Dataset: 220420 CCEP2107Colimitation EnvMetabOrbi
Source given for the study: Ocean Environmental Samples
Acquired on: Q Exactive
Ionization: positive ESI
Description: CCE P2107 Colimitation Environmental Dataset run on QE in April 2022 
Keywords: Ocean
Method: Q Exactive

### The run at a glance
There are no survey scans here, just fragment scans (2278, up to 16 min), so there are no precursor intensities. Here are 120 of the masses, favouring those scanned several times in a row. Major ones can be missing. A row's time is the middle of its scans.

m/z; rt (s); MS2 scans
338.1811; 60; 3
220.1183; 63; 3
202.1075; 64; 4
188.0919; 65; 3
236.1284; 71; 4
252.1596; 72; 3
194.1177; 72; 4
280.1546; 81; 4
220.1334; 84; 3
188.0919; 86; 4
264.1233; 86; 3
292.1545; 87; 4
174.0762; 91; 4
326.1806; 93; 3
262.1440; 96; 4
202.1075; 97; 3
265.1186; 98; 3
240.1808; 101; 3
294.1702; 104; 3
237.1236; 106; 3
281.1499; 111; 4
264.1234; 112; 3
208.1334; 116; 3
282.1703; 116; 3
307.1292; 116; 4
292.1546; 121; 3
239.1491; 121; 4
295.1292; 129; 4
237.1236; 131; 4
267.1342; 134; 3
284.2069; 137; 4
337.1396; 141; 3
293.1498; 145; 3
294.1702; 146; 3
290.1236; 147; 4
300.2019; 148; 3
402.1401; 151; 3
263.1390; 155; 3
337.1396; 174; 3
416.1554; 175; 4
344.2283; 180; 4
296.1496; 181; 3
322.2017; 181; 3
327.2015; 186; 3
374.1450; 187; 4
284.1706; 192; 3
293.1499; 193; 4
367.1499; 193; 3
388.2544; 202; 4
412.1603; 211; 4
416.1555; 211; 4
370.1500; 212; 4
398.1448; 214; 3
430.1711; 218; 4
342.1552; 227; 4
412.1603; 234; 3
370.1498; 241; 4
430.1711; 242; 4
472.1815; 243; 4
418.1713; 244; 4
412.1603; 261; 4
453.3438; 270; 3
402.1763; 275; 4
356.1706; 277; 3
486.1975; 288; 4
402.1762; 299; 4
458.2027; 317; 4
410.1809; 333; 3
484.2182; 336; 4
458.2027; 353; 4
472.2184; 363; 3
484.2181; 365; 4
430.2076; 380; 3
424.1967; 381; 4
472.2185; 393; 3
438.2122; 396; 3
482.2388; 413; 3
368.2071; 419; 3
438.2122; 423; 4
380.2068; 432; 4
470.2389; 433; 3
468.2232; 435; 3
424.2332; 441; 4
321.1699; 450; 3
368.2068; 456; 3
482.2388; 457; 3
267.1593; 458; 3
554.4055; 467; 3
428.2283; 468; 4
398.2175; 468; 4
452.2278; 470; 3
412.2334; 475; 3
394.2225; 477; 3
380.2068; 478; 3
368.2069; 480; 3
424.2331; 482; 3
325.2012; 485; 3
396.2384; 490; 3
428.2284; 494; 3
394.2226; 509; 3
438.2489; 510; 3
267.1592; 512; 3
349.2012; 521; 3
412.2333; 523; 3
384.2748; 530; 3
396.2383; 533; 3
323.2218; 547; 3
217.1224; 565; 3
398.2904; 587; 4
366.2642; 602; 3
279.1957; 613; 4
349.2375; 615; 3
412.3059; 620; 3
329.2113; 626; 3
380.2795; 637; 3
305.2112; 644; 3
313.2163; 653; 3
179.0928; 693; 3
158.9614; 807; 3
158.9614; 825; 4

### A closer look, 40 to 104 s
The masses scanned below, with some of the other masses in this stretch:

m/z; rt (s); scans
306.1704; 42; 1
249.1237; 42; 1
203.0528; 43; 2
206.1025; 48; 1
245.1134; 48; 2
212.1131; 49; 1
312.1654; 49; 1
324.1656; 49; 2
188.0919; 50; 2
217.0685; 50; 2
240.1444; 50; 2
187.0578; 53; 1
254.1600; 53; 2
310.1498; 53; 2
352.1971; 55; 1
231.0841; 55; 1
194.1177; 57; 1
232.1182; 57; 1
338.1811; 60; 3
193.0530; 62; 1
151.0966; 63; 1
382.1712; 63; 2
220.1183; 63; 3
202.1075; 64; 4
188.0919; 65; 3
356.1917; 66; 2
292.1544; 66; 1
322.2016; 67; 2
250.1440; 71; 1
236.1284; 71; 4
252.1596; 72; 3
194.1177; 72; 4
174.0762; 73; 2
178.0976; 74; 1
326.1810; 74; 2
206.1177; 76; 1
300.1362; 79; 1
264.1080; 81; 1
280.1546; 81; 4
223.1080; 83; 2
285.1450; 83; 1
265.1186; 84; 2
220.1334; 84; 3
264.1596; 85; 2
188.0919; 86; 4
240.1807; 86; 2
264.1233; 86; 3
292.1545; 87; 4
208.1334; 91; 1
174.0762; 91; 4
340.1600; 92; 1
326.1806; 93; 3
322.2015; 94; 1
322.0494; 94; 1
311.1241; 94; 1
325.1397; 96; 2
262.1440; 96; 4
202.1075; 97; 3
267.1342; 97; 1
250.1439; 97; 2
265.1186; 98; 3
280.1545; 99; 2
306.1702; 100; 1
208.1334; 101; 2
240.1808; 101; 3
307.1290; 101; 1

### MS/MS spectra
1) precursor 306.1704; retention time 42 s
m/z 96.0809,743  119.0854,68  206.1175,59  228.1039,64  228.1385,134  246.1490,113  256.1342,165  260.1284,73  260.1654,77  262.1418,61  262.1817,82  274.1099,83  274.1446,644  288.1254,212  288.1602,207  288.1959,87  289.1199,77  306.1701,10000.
Ion formula C17H24NO4+; adduct and structure open. Estimated probability 1.00.

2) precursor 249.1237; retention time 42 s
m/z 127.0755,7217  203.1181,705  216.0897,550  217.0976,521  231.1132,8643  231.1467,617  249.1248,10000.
Ion formula C13H17N2O3+; adduct and structure open. Estimated probability 1.00.

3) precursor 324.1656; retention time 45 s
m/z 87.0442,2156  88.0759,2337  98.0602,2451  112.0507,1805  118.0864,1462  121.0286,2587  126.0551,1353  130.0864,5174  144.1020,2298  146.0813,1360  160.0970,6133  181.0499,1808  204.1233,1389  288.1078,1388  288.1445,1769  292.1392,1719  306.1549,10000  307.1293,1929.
Likely formula C13H25NO8 ([M+H]+, ion C13H26NO8+). Estimated probability 0.88.

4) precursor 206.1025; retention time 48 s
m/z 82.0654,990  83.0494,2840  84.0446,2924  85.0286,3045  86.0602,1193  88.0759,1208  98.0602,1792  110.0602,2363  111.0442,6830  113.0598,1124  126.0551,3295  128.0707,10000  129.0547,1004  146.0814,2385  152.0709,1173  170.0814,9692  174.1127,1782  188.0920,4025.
Likely formula C8H15NO5 ([M+H]+, ion C8H16NO5+). Estimated probability 0.95.

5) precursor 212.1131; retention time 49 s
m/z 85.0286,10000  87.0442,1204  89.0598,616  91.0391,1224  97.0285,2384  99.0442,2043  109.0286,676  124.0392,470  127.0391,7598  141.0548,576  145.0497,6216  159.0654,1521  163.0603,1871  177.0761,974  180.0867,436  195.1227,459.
Likely formula C7H14O6 ([M+NH4]+, ion C7H18NO6+). Estimated probability 0.99.

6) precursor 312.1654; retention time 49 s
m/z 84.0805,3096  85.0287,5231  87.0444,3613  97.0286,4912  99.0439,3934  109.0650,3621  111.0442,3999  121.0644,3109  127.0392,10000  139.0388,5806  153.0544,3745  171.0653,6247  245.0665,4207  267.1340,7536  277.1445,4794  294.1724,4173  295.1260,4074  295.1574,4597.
Ion formula C12H26NO8+; adduct and structure open. Another ion of the same compound would help confirm this. Estimated probability 0.91.

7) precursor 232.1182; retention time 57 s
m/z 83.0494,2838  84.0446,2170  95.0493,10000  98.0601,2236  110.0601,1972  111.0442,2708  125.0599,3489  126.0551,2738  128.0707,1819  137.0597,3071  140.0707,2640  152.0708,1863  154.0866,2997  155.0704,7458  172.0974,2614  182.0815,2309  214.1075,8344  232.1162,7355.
Ion formula C10H18NO5+; adduct and structure open. Estimated probability 1.00.

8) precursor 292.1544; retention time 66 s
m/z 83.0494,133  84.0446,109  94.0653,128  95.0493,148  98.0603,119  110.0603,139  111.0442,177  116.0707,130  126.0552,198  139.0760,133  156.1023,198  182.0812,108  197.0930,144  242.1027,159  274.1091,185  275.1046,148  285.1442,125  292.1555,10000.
Likely formula C16H21NO4 ([M+H]+, ion C16H22NO4+). Estimated probability 0.77.

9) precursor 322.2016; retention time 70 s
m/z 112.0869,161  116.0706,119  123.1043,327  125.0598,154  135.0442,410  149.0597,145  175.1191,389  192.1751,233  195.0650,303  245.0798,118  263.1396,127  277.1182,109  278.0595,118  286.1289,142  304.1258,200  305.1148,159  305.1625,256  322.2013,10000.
Best ion formula, uncertain: C18H28NO4+. This scan alone may not settle the call. Estimated probability 0.87.

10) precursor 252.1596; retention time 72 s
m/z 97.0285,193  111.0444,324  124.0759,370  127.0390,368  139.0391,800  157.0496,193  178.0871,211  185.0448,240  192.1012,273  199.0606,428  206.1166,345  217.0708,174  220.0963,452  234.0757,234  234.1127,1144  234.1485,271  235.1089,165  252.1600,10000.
Best ion formula, uncertain: C14H22NO3+. This scan alone may not settle the call.

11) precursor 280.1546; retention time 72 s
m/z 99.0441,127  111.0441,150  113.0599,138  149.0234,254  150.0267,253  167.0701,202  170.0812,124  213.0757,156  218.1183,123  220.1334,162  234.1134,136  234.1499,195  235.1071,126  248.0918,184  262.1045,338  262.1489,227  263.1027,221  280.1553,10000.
Best ion formula, uncertain: C15H22NO4+. Estimated probability 0.81.

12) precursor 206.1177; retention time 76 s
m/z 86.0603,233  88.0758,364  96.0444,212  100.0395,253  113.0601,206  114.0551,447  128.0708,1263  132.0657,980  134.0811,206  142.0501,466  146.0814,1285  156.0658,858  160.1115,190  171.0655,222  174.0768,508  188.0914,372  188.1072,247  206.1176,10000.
Best ion formula, uncertain: C12H16NO2+.

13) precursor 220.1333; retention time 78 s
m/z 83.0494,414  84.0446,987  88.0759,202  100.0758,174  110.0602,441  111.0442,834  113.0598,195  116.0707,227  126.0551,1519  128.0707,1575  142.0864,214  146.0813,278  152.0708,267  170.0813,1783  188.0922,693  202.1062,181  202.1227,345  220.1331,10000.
Likely formula C13H17NO2 ([M+H]+, ion C13H18NO2+). Estimated probability 0.80.

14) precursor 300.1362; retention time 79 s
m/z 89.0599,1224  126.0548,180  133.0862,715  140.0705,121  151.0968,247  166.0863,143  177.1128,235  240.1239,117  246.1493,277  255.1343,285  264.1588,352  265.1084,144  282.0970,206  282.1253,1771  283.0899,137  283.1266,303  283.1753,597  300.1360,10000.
Formula candidates: C14H23NO4P+, score 0.89. Top candidate: [M+H]+ of C14H22NO4P. Precursor loses H2O to 282.1253. Low-mass fragments fit 140.0705 C7H10NO2+, 133.0862 C6H13O3+, 126.0548 C6H8NO2+, 89.0599 C4H9O2+.

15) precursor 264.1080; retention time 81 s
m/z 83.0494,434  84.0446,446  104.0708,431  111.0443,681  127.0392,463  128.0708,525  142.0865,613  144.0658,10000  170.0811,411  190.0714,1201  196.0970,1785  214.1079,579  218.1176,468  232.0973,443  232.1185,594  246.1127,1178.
Likely formula C10H17NO7 ([M+H]+, ion C10H18NO7+). Estimated probability 0.83.

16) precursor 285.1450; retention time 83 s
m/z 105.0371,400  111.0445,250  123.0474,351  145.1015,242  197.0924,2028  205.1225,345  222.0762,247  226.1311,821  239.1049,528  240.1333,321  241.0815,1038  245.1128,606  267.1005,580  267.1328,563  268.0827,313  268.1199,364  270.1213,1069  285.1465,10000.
Likely formula C13H20N2O5 ([M+H]+, ion C13H21N2O5+). Estimated probability 0.83. Likely class: Carboxylic acids and derivatives.
Chance of each structure for C13H20N2O5 [M+H]+: Palythene, CC=CNC1=C(OC)C(=NCC(=O)O)CC(O)(CO)C1, p=0.46 | something else, p=0.54

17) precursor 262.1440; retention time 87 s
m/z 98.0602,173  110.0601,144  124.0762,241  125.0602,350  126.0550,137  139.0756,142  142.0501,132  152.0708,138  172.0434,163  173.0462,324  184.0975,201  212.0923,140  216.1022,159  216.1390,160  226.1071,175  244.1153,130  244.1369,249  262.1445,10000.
Best ion formula, uncertain: C15H20NO3+. Estimated probability 0.86.

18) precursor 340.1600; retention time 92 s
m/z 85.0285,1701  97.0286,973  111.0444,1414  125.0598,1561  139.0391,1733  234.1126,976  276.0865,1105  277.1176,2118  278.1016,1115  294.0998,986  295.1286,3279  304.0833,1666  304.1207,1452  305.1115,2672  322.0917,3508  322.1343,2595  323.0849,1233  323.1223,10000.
Best ion formula, uncertain: C13H26NO9+. Another ion of the same compound would help confirm this.

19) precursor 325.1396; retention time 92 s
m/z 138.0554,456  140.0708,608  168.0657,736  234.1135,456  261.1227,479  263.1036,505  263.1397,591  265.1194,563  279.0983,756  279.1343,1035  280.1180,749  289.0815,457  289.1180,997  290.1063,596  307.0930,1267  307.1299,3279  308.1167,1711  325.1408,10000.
Likely formula C15H20N2O6 ([M+H]+, ion C15H21N2O6+). Estimated probability 0.75.

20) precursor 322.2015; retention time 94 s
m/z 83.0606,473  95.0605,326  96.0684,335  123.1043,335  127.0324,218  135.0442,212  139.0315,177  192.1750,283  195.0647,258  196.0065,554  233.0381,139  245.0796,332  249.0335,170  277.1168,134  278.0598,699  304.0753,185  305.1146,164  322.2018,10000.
Best ion formula, uncertain: C18H28NO4+. This scan alone may not settle the call.

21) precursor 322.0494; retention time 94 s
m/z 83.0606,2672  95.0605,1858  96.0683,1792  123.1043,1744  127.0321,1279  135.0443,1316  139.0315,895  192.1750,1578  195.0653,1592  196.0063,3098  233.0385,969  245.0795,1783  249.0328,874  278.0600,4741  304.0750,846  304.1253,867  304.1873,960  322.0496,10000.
Formula candidates: C13H12N3O5S+, score 0.76. Top candidate: [M+H]+ of C13H11N3O5S. Precursor loses CO2 to 278.0600. Low-mass fragments fit 95.0605 C5H7N2+, 83.0606 C4H7N2+.

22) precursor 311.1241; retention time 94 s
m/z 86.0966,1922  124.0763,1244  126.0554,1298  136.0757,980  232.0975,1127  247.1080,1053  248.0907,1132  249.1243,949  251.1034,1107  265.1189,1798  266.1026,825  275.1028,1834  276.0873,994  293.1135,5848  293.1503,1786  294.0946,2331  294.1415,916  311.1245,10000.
Likely formula C14H18N2O6 ([M+H]+, ion C14H19N2O6+). Estimated probability 0.85.

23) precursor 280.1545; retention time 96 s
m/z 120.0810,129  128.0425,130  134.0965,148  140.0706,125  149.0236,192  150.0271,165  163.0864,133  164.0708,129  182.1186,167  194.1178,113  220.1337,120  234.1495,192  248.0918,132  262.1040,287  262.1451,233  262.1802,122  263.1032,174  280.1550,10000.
Best ion formula, uncertain: C15H22NO4+. Estimated probability 0.89.

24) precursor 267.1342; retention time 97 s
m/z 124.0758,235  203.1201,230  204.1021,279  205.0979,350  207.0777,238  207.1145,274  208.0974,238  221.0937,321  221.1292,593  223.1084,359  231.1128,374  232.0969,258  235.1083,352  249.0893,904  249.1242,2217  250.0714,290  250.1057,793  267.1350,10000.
Likely formula C13H18N2O4 ([M+H]+, ion C13H19N2O4+). Estimated probability 0.72.

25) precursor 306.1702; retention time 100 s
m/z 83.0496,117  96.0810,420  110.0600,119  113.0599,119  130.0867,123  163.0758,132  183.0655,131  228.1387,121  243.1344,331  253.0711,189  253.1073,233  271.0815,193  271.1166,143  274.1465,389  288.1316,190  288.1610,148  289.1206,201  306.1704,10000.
Best ion formula, uncertain: C17H24NO4+. Estimated probability 0.83.

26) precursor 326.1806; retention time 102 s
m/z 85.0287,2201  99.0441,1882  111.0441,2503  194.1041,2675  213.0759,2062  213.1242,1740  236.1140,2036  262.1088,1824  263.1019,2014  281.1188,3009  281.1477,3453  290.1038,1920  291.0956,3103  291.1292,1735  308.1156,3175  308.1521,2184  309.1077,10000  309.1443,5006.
Low-mass fragments fit 111.0441 C6H7O2+, 99.0441 C5H7O2+, 85.0287 C4H5O2+.

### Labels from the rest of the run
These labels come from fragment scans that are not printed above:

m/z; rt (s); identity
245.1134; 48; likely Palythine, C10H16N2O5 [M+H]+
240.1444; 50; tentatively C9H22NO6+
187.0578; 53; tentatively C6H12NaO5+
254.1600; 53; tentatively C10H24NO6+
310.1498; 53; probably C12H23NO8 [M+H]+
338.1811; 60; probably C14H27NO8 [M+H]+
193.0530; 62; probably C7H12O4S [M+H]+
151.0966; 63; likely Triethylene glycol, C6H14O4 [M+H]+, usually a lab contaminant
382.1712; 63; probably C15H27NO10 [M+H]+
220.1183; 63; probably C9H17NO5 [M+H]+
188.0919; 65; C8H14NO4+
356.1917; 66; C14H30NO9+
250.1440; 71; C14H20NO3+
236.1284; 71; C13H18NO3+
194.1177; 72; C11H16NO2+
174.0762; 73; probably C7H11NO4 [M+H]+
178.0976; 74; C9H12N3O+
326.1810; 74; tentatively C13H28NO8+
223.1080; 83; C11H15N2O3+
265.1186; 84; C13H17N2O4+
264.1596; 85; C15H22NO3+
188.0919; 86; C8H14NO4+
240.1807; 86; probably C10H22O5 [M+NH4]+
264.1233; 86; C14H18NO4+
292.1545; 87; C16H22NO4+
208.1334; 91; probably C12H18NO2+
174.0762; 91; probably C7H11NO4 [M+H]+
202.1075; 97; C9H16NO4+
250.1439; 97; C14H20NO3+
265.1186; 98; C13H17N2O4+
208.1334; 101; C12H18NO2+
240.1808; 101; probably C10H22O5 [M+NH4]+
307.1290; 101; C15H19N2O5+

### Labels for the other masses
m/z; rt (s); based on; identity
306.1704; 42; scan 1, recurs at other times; C17H24NO4+ (perhaps background, or a peak's tail)
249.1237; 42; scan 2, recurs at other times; C13H17N2O3+ (perhaps background, or a peak's tail)
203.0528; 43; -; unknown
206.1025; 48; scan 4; probably C8H15NO5 [M+H]+
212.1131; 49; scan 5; probably C7H14O6 [M+NH4]+
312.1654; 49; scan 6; probably C12H26NO8+
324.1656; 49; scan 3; probably C13H25NO8 [M+H]+
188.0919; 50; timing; probably [M+H-H2O]+ of the molecule that gives 206.1025 (C8H15NO5)
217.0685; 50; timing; probably [M+Na]+ of the molecule that gives 212.1131 (C7H14O6)
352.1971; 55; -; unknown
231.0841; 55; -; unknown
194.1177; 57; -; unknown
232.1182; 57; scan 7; C10H18NO5+
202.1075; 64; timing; probably [M+H-H2O]+ of the molecule that gives 220.1183 (C9H17NO5)
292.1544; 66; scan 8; probably C16H21NO4 [M+H]+
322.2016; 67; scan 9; tentatively C18H28NO4+
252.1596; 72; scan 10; tentatively C14H22NO3+
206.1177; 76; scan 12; tentatively C12H16NO2+
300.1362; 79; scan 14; unknown
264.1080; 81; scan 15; probably C10H17NO7 [M+H]+
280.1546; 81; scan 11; tentatively C15H22NO4+
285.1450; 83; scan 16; probably C13H20N2O5 [M+H]+
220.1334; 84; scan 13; probably C13H17NO2 [M+H]+
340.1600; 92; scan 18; tentatively C13H26NO9+
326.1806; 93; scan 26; unknown
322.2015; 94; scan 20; tentatively C18H28NO4+
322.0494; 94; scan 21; unknown
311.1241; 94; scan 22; probably C14H18N2O6 [M+H]+
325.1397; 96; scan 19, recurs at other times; probably C15H20N2O6 [M+H]+ (perhaps background, or a peak's tail)
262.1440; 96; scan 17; tentatively C15H20NO3+
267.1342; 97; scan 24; probably C13H18N2O4 [M+H]+
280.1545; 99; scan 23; tentatively C15H22NO4+
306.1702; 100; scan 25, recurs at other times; tentatively C17H24NO4+ (perhaps background, or a peak's tail)

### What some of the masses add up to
- At 48 s, 2 masses probably come from one molecule, C8H15NO5: 206.1025 [M+H]+ and 188.0919 [M+H-H2O]+.
- At 49 s, 2 masses probably come from one molecule, C7H14O6: 212.1131 [M+NH4]+ and 217.0685 [M+Na]+.
- At 63 s, 2 masses probably come from one molecule, C9H17NO5: 220.1183 [M+H]+ and 202.1075 [M+H-H2O]+.